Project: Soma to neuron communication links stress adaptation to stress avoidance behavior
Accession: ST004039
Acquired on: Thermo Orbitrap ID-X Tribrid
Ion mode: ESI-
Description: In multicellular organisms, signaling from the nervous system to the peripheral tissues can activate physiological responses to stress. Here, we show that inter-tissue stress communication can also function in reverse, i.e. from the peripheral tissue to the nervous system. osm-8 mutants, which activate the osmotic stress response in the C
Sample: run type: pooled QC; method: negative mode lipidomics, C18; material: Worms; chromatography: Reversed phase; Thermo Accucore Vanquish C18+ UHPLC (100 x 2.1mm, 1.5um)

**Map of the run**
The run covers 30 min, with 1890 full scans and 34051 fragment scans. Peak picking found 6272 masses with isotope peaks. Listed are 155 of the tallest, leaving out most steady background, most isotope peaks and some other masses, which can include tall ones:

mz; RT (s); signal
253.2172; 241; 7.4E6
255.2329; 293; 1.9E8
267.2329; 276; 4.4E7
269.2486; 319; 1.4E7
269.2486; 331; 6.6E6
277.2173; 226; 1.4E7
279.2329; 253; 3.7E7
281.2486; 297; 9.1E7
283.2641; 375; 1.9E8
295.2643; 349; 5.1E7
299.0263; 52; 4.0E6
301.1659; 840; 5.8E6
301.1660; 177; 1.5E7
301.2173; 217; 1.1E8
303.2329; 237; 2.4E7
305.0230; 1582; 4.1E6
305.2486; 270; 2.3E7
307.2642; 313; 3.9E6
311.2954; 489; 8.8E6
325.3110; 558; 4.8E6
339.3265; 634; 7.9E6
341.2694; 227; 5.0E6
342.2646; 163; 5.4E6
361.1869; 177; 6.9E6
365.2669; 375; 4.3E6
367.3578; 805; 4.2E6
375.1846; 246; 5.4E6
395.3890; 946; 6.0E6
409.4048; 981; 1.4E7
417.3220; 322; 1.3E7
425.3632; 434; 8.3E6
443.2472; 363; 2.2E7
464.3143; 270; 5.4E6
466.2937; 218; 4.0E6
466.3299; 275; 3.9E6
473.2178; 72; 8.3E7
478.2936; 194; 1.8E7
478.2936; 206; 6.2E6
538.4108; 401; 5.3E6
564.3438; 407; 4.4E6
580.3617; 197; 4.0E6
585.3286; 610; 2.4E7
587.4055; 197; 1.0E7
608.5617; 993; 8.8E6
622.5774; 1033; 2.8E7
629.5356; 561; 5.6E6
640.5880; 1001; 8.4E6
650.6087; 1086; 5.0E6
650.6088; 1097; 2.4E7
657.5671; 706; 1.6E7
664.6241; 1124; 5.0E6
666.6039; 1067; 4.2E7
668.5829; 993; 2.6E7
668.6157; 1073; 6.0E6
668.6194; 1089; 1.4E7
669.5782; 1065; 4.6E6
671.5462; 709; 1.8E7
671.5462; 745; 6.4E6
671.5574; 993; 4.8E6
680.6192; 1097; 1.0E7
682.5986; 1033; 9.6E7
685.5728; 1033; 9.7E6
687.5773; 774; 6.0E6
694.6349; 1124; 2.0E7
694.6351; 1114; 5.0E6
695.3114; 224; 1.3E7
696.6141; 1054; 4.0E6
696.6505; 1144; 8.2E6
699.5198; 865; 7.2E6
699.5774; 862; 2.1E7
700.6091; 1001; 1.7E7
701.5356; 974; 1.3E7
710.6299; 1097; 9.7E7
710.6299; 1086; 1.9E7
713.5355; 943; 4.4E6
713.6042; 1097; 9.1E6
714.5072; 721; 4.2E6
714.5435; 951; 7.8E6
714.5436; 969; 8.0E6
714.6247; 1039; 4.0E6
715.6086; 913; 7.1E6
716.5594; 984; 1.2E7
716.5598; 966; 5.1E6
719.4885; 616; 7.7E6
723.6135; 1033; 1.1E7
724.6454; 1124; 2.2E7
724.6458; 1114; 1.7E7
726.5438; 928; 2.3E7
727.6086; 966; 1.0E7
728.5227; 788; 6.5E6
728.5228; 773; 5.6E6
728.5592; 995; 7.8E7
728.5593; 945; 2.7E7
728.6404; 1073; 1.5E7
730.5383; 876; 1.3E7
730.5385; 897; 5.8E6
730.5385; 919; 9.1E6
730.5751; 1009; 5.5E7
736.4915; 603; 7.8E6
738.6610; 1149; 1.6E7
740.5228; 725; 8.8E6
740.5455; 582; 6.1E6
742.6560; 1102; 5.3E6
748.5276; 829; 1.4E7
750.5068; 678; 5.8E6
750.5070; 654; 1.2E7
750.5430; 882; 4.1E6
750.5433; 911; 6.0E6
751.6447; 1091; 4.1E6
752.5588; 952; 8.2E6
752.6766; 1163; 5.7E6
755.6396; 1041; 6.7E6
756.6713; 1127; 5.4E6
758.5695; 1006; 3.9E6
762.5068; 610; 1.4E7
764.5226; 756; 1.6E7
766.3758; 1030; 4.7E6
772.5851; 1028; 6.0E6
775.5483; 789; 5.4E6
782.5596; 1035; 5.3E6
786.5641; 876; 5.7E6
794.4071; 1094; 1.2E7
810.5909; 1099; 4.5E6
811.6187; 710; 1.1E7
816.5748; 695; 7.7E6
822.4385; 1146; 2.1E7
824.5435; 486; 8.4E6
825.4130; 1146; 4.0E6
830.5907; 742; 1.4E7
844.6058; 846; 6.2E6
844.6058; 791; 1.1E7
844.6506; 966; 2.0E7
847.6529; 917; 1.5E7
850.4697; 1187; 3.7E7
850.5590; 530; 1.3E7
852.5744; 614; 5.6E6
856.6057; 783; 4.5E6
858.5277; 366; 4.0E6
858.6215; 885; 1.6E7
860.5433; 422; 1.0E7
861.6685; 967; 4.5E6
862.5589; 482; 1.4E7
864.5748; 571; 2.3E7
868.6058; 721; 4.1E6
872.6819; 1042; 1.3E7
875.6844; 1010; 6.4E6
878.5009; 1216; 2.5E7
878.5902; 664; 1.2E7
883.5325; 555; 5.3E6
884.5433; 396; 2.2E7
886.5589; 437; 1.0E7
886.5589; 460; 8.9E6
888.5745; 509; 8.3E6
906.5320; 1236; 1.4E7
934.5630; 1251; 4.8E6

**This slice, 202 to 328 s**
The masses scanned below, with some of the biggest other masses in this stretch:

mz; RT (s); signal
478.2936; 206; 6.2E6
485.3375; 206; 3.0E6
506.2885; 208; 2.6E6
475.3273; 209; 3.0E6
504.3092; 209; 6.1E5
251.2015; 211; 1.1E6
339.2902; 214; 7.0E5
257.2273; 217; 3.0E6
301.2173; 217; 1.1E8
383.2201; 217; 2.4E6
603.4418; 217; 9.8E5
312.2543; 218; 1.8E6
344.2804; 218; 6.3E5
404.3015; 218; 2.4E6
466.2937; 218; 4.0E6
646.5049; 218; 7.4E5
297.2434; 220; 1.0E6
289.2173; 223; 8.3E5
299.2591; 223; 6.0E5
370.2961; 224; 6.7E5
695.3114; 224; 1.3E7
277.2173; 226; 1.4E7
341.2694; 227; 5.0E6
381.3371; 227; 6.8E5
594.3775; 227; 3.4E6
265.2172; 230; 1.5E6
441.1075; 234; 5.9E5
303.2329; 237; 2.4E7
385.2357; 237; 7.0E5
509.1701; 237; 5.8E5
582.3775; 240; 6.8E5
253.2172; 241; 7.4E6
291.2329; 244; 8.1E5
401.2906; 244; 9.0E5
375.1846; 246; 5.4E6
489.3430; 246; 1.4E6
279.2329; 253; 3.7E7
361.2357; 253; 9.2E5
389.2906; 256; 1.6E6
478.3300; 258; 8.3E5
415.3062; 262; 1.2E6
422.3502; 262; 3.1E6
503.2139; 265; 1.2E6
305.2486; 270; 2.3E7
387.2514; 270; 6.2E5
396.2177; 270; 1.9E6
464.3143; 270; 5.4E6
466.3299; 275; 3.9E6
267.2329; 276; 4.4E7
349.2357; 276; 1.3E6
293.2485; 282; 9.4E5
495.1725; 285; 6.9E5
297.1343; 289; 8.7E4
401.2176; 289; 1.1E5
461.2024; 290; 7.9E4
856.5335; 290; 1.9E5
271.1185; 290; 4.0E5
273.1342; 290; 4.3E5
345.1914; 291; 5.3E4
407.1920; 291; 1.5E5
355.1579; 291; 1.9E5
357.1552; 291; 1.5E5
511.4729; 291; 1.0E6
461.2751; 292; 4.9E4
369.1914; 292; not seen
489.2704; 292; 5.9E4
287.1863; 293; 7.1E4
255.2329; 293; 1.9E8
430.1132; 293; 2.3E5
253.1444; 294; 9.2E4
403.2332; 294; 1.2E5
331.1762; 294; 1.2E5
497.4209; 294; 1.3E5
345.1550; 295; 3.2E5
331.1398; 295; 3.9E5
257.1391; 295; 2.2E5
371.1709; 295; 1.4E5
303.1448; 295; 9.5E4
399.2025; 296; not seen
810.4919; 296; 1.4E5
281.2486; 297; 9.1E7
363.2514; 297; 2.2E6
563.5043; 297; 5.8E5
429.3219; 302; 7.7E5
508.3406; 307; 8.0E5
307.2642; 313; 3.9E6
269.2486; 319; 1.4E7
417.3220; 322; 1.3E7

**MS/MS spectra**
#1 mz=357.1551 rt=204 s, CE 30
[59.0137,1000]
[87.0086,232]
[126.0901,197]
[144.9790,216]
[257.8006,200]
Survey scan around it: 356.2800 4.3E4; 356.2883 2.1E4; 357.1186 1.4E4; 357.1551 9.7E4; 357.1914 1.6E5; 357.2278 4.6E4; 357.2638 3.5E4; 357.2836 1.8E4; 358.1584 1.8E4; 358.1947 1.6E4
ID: The ion is C17H25O8-.
Annotated peaks:
- 59.0137 C2H3O2-
- 87.0086 C3H3O3-

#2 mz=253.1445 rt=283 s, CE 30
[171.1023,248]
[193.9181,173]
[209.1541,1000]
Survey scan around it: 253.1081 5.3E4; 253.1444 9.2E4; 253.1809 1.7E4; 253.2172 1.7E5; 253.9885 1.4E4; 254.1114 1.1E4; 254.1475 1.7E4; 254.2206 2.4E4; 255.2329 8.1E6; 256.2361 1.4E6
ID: Likely formula C14H22O4 ([M-H]-, ion C14H21O4-). The spectrum may be mixed.
Annotated peaks:
- 171.1023 C9H15O3- loss of C5H6O
- 209.1541 C13H21O2- loss of CO2
Candidates for C14H22O4 [M-H]-, with the chance of each:
- C=C1C(=O)OC(CCCCCCCC)C1C(=O)O (26%)
- 4-methyl-2-octyl-5-oxo-2H-furan-3-carboxylic acid, CCCCCCCCC1OC(=O)C(C)=C1C(=O)O (4%)
- something else (70%)

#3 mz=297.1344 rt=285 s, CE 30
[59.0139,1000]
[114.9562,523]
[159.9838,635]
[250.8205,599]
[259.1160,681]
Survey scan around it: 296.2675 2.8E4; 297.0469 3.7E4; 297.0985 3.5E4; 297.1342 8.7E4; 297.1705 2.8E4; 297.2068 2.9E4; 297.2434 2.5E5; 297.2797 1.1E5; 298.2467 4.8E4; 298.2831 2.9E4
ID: The ion is C15H21O6-. A better scan would help confirm this. The spectrum may be mixed.

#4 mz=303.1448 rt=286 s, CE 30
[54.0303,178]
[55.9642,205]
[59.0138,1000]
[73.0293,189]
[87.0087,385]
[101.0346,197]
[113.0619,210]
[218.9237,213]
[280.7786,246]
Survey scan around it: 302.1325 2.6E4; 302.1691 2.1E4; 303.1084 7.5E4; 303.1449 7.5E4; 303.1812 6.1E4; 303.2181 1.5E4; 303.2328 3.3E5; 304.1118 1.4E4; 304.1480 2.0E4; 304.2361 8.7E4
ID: Best ion formula, uncertain: C14H23O7-. A better scan would help confirm this. The spectrum may be mixed.
Annotated peaks:
- 59.0138 C2H3O2-
- 73.0293 C3H5O2-
- 87.0087 C3H3O3-

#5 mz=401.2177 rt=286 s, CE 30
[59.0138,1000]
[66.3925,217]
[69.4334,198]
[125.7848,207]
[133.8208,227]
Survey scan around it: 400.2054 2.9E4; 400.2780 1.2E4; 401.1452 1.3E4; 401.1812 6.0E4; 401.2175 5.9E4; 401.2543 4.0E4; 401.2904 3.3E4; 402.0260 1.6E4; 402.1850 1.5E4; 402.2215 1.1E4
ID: The ion is C20H33O8-. A better scan would help confirm this. The spectrum may be mixed.
Annotated peaks:
- 59.0138 C2H3O2-

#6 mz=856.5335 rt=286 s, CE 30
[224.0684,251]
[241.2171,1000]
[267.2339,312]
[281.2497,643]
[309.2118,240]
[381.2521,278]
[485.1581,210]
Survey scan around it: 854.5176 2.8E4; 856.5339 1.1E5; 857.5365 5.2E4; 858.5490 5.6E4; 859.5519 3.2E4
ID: Best ion formula, uncertain: C45H79NO12P-. A better scan would help confirm this.
Annotated peaks:
- 224.0684 C7H15NO5P-
- 241.2171 C15H29O2-
- 381.2521 C21H35NO5-•
- 485.1581 C22H30O10P-

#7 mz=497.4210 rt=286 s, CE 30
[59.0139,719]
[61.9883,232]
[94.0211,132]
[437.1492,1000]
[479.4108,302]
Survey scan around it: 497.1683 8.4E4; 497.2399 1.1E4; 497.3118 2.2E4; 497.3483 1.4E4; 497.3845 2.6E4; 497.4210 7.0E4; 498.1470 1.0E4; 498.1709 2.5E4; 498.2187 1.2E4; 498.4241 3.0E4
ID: The ion is C30H57O5-. A better scan would help confirm this. Much of the strong signal is not assigned to this ion. The spectrum may be mixed.

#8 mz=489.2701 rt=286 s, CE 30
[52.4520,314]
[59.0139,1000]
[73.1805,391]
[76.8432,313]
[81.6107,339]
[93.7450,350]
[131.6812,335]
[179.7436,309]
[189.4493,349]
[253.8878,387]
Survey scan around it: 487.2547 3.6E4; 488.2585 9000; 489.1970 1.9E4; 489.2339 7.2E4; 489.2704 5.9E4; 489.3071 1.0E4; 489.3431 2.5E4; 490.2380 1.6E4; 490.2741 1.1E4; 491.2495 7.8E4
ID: Best ion formula, uncertain: C24H41O10-. This ion alone may not settle the call. Much of the strong signal is not assigned to this ion. The spectrum may be mixed.

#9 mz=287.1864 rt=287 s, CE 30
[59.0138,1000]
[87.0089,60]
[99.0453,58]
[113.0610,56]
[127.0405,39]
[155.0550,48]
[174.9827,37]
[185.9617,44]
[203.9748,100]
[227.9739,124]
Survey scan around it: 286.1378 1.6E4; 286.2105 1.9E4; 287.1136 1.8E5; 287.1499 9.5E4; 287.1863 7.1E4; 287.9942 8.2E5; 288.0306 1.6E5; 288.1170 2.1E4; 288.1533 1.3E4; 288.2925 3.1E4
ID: Best ion formula, uncertain: C15H27O5-. This ion alone may not settle the call. The spectrum may be mixed.
Annotated peaks:
- 59.0138 C2H3O2-
- 87.0089 C3H3O3-
- 99.0453 C5H7O2-
- 113.0610 C6H9O2-

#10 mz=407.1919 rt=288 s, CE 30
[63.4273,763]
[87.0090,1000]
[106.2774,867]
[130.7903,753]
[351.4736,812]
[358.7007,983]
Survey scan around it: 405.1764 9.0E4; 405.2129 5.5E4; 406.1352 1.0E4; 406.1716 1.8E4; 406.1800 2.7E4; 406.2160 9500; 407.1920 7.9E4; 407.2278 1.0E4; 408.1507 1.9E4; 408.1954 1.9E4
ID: The ion is C18H31O10-. A better scan would help confirm this. Much of the strong signal is not assigned to this ion.

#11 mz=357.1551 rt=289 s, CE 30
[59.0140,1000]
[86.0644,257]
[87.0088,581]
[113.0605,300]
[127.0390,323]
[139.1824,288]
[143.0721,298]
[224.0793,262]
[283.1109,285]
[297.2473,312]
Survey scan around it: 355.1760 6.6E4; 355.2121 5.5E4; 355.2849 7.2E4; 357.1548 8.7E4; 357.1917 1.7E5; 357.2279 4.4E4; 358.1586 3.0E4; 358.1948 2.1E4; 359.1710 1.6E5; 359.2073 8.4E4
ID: The ion is C17H25O8-. A better scan would help confirm this. The spectrum may be mixed.
Annotated peaks:
- 59.0140 C2H3O2-
- 87.0088 C3H3O3-
- 113.0605 C6H9O2-
- 143.0721 C7H11O3-

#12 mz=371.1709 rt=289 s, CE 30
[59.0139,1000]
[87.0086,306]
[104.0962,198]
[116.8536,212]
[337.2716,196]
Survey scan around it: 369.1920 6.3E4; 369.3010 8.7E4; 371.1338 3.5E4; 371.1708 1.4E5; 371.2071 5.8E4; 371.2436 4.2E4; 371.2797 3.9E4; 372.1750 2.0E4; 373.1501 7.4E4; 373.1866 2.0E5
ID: Best ion formula, uncertain: C18H27O8-. The spectrum may be mixed.
Annotated peaks:
- 59.0139 C2H3O2-
- 87.0086 C3H3O3-

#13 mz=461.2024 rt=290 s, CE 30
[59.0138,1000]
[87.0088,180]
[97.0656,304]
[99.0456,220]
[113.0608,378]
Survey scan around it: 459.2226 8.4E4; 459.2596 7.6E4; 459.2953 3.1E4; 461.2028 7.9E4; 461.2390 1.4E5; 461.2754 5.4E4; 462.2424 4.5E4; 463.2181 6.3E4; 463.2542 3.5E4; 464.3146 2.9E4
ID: The ion is C21H33O11-.
Annotated peaks:
- 59.0138 C2H3O2-
- 87.0088 C3H3O3-
- 97.0656 C6H9O-
- 99.0456 C5H7O2-
- 113.0608 C6H9O2-

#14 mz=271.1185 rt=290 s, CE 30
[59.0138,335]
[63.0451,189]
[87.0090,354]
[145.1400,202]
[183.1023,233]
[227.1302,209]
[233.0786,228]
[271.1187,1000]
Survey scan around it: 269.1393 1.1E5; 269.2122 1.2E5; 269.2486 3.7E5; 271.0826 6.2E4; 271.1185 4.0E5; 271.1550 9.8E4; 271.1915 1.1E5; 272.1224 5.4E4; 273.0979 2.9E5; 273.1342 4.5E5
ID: The ion is C13H19O6-.
Annotated peaks:
- 59.0138 C2H3O2-
- 63.0451 C2H7O2-
- 87.0090 C3H3O3-
- 183.1023 C10H15O3- loss of C3H4O3
- 271.1187 C13H19O6- precursor

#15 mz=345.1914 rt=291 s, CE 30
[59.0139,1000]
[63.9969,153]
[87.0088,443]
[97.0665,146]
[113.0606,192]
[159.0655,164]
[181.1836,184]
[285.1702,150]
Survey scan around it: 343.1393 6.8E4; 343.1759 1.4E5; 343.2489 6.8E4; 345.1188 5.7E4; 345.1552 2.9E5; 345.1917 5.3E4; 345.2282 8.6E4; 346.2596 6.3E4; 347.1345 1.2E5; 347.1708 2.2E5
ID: The ion is C17H29O7-.
Annotated peaks:
- 59.0139 C2H3O2-
- 87.0088 C3H3O3-
- 97.0665 C6H9O-
- 113.0606 C6H9O2-
- 159.0655 C7H11O4-
- 285.1702 C15H25O5- loss of C2H4O2

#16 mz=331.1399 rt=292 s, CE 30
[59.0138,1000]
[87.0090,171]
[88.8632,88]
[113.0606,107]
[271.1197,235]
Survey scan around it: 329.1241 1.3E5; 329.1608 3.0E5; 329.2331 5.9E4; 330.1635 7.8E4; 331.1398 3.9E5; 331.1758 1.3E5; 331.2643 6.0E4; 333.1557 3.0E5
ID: The ion is C15H23O8-.
Annotated peaks:
- 59.0138 C2H3O2-
- 87.0090 C3H3O3-
- 113.0606 C6H9O2-

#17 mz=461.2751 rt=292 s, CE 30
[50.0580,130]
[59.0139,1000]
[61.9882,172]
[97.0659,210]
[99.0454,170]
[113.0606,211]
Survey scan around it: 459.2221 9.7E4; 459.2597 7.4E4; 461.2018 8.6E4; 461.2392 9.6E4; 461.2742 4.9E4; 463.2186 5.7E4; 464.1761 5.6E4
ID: Best ion formula, uncertain: C23H41O9-. This ion alone may not settle the call. The spectrum may be mixed.
Annotated peaks:
- 59.0139 C2H3O2-
- 97.0659 C6H9O-
- 99.0454 C5H7O2-
- 113.0606 C6H9O2-

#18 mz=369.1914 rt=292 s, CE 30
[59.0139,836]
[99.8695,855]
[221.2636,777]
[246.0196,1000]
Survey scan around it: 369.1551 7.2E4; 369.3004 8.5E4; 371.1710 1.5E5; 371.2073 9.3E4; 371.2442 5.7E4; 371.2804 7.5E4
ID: The ion is C19H29O7-. This ion alone may not settle the call.

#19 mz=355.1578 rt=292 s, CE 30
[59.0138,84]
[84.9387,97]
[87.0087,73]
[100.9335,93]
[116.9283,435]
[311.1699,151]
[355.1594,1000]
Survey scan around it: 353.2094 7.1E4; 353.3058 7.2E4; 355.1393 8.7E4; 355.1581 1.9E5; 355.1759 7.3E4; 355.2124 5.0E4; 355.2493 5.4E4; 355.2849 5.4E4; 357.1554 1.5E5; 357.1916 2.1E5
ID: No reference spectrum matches. No formula scored well. The spectrum may be mixed.

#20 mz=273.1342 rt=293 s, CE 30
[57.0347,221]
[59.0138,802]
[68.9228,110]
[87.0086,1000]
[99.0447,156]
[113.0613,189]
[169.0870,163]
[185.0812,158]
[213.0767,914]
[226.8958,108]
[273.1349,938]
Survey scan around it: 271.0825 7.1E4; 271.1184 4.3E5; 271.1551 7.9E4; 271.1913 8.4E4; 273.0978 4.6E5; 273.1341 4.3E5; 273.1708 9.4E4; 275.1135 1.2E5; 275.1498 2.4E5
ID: The ion is C13H21O6-.
Annotated peaks:
- 57.0347 C3H5O-
- 59.0138 C2H3O2-
- 87.0086 C3H3O3-
- 99.0447 C5H7O2-
- 113.0613 C6H9O2-
- 169.0870 C9H13O3-
- 185.0812 C9H13O4- loss of C4H8O2
- 213.0767 C10H13O5- loss of C3H8O
- 273.1349 C13H21O6- precursor

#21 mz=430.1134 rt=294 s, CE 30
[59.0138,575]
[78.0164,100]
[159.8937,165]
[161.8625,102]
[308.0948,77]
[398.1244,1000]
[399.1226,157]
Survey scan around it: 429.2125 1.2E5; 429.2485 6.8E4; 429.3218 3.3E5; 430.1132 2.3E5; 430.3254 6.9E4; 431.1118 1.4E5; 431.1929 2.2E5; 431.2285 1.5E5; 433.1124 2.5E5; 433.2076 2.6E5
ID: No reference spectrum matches. Tentative formulas, best first: C21H20NO9- 0.53. If right, neutral C21H21NO9, [M-H]-. The spectrum may be mixed.

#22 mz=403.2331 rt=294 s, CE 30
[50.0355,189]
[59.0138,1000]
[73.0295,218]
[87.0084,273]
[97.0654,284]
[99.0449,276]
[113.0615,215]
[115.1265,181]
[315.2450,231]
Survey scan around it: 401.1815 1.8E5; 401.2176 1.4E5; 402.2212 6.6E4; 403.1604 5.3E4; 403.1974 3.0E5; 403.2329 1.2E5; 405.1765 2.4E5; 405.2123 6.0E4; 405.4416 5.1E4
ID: The ion is C20H35O8-.
Annotated peaks:
- 59.0138 C2H3O2-
- 73.0295 C3H5O2-
- 87.0084 C3H3O3-
- 97.0654 C6H9O-
- 99.0449 C5H7O2-
- 113.0615 C6H9O2-

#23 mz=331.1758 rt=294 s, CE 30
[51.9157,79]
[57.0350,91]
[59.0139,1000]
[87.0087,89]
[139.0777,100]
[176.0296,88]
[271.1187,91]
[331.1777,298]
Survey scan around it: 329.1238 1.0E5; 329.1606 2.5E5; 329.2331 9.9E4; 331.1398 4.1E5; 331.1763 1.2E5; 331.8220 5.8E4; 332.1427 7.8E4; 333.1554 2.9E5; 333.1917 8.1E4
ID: The ion is C16H27O7-.
Annotated peaks:
- 57.0350 C3H5O-
- 59.0139 C2H3O2-
- 87.0087 C3H3O3-
- 271.1187 C13H19O6- loss of C3H8O
- 331.1777 C16H27O7- precursor

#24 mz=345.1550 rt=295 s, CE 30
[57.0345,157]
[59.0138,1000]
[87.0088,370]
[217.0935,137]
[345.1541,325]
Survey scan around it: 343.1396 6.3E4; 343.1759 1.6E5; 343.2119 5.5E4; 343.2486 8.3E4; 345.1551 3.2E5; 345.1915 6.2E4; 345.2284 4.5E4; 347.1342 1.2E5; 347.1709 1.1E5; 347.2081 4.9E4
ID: The ion is C16H25O8-.
Annotated peaks:
- 57.0345 C3H5O-
- 59.0138 C2H3O2-
- 87.0088 C3H3O3-
- 345.1541 C16H25O8- precursor

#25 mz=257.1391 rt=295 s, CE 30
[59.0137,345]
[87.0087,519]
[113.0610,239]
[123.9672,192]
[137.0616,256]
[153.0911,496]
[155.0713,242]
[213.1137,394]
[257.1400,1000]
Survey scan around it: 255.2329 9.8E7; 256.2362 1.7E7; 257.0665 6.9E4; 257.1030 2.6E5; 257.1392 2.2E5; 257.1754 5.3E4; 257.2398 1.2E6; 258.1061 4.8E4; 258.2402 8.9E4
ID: The ion is C13H21O5-.
Annotated peaks:
- 59.0137 C2H3O2-
- 87.0087 C3H3O3-
- 113.0610 C6H9O2-
- 137.0616 C8H9O2-
- 153.0911 C9H13O2-
- 155.0713 C8H11O3-
- 213.1137 C11H17O4- loss of C2H4O
- 257.1400 C13H21O5- precursor

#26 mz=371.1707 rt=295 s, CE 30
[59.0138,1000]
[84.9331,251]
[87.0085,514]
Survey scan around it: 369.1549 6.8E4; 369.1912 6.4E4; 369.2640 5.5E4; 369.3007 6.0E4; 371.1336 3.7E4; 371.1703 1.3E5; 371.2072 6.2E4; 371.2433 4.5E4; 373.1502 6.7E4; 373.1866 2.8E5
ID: The ion is C18H27O8-.
Annotated peaks:
- 59.0138 C2H3O2-
- 87.0085 C3H3O3-

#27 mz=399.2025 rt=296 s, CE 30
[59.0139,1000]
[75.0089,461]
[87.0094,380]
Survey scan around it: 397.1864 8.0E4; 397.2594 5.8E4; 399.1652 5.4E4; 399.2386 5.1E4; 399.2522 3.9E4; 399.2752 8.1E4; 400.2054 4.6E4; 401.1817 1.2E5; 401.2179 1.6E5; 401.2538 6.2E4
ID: The ion is C20H31O8-.
Annotated peaks:
- 59.0139 C2H3O2-
- 75.0089 C2H3O3-
- 87.0094 C3H3O3-

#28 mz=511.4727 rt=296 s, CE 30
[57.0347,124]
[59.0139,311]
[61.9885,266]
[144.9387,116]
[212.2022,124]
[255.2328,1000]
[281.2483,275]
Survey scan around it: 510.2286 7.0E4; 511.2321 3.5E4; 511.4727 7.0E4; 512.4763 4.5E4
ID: The ion is C32H63O4-.
Annotated peaks:
- 57.0347 C3H5O-
- 59.0139 C2H3O2-
- 255.2328 C16H31O2-
- 281.2483 C18H33O2-

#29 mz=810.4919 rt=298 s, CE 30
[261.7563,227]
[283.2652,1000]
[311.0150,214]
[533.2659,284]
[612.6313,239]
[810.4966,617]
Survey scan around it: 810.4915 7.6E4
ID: Best ion formula, uncertain: C43H73NO11P-. This ion alone may not settle the call.

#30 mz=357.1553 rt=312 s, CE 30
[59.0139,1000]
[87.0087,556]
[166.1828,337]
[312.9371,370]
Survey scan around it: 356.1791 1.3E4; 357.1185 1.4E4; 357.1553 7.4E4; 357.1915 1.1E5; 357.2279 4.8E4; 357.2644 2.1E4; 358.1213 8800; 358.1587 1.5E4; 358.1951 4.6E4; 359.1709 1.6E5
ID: Best ion formula, uncertain: C17H25O8-. The spectrum may be mixed.
Annotated peaks:
- 59.0139 C2H3O2-
- 87.0087 C3H3O3-

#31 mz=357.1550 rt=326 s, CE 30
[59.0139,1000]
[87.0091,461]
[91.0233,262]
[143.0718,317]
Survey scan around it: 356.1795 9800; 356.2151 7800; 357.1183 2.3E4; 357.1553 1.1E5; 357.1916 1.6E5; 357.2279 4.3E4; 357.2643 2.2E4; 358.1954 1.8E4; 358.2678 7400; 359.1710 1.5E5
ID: The ion is C17H25O8-.
Annotated peaks:
- 59.0139 C2H3O2-
- 87.0091 C3H3O3-
- 143.0718 C7H11O3-

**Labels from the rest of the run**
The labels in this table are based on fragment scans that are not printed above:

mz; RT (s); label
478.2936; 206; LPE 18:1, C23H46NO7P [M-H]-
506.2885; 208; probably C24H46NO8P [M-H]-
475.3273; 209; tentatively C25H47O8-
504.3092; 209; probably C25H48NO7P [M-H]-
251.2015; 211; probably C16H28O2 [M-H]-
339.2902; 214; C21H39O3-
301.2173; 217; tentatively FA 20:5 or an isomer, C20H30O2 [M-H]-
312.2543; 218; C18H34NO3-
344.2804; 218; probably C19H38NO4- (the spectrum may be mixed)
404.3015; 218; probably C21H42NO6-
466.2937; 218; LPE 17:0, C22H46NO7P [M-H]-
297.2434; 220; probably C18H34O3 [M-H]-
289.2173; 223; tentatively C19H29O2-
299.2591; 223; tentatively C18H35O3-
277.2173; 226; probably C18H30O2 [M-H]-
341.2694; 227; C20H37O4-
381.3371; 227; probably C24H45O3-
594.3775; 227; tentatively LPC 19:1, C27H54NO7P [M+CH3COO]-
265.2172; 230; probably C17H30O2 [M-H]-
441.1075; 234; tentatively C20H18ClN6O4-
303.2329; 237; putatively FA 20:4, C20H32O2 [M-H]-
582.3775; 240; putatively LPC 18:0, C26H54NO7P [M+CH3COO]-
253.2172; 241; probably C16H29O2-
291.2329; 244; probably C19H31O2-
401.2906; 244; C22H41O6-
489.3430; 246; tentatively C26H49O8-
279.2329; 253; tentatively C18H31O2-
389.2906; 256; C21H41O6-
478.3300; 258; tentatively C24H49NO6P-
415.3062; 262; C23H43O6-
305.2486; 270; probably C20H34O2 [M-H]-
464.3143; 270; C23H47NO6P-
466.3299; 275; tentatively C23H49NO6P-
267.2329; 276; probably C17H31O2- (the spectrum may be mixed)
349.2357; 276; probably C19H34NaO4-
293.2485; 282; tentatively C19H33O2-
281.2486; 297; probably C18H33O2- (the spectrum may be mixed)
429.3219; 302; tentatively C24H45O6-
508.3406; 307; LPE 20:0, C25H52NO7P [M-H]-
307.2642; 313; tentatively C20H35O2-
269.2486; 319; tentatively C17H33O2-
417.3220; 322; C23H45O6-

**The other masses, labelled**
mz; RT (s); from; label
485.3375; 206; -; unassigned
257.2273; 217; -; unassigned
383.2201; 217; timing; probably [M-H+CH3COONa]- of the molecule that gives 301.2173 (tentatively FA 20:5 or an isomer)
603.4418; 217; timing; probably [2M-H]- of the molecule that gives 301.2173 (tentatively FA 20:5 or an isomer)
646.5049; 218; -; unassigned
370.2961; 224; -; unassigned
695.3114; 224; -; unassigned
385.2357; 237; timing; probably [M-H+CH3COONa]- of the molecule that gives 303.2329 (putatively FA 20:4)
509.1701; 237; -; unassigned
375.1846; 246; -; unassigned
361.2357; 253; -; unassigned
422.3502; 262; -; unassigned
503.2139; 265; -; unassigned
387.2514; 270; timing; probably [M-H+CH3COONa]- of the molecule that gives 305.2486 (C20H34O2)
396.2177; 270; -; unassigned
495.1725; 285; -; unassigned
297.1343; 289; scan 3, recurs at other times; probably C15H21O6- (the spectrum may be mixed) (perhaps background, or a peak's tail)
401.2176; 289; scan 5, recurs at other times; probably C20H33O8- (the spectrum may be mixed) (perhaps background, or a peak's tail)
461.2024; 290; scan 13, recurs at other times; C21H33O11- (perhaps background, or a peak's tail)
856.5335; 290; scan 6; tentatively C45H79NO12P-
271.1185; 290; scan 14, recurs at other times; C13H19O6- (perhaps background, or a peak's tail)
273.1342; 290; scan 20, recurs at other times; C13H21O6- (perhaps background, or a peak's tail)
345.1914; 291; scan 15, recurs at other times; C17H29O7- (perhaps background, or a peak's tail)
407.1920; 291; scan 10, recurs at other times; probably C18H31O10- (the spectrum may be mixed) (perhaps background, or a peak's tail)
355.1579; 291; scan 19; unassigned
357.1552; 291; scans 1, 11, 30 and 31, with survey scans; probably an isotope peak of 355.1579, and not the ion that its scan alone suggests
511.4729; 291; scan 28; C32H63O4-
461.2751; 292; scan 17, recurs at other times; tentatively C23H41O9- (the spectrum may be mixed) (perhaps background, or a peak's tail)
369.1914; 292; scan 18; probably C19H29O7- (not in the survey scan, so doubtful)
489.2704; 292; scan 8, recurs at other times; tentatively C24H41O10- (the spectrum may be mixed) (perhaps background, or a peak's tail)
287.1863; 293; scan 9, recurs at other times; tentatively C15H27O5- (the spectrum may be mixed) (perhaps background, or a peak's tail)
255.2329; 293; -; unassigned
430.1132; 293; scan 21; unassigned
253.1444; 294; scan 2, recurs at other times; probably C14H22O4 [M-H]- (the spectrum may be mixed) (perhaps background, or a peak's tail)
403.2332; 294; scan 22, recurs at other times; C20H35O8- (perhaps background, or a peak's tail)
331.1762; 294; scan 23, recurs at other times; C16H27O7- (perhaps background, or a peak's tail)
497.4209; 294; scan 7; probably C30H57O5- (the spectrum may be mixed)
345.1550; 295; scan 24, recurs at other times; C16H25O8- (perhaps background, or a peak's tail)
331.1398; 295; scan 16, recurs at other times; C15H23O8- (perhaps background, or a peak's tail)
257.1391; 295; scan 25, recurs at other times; C13H21O5- (perhaps background, or a peak's tail)
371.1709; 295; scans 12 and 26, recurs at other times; tentatively C18H27O8- (the spectrum may be mixed) (perhaps background, or a peak's tail)
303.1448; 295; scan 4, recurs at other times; tentatively C14H23O7- (the spectrum may be mixed) (perhaps background, or a peak's tail)
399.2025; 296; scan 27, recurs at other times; C20H31O8- (not in the survey scan, so doubtful) (perhaps background, or a peak's tail)
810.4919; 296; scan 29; tentatively C43H73NO11P-
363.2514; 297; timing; probably [M-H+CH3COONa]- of the molecule that gives 281.2486 (C18H34O2)
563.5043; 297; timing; probably [2M-H]- of the molecule that gives 281.2486 (C18H34O2)

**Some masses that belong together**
- At 217 s, 3 masses probably come from one molecule, tentatively FA 20:5 or an isomer (C20H30O2): 301.2173 [M-H]-, 383.2201 [M-H+CH3COONa]- and 603.4418 [2M-H]-.
- At 237 s, 2 masses probably come from one molecule, putatively FA 20:4 (C20H32O2): 303.2329 [M-H]- and 385.2357 [M-H+CH3COONa]-.
- At 270 s, 2 masses probably come from one molecule, C20H34O2: 305.2486 [M-H]- and 387.2514 [M-H+CH3COONa]-.
- At 297 s, 3 masses probably come from one molecule, C18H34O2: 281.2486 [M-H]-, 363.2514 [M-H+CH3COONa]- and 563.5043 [2M-H]-.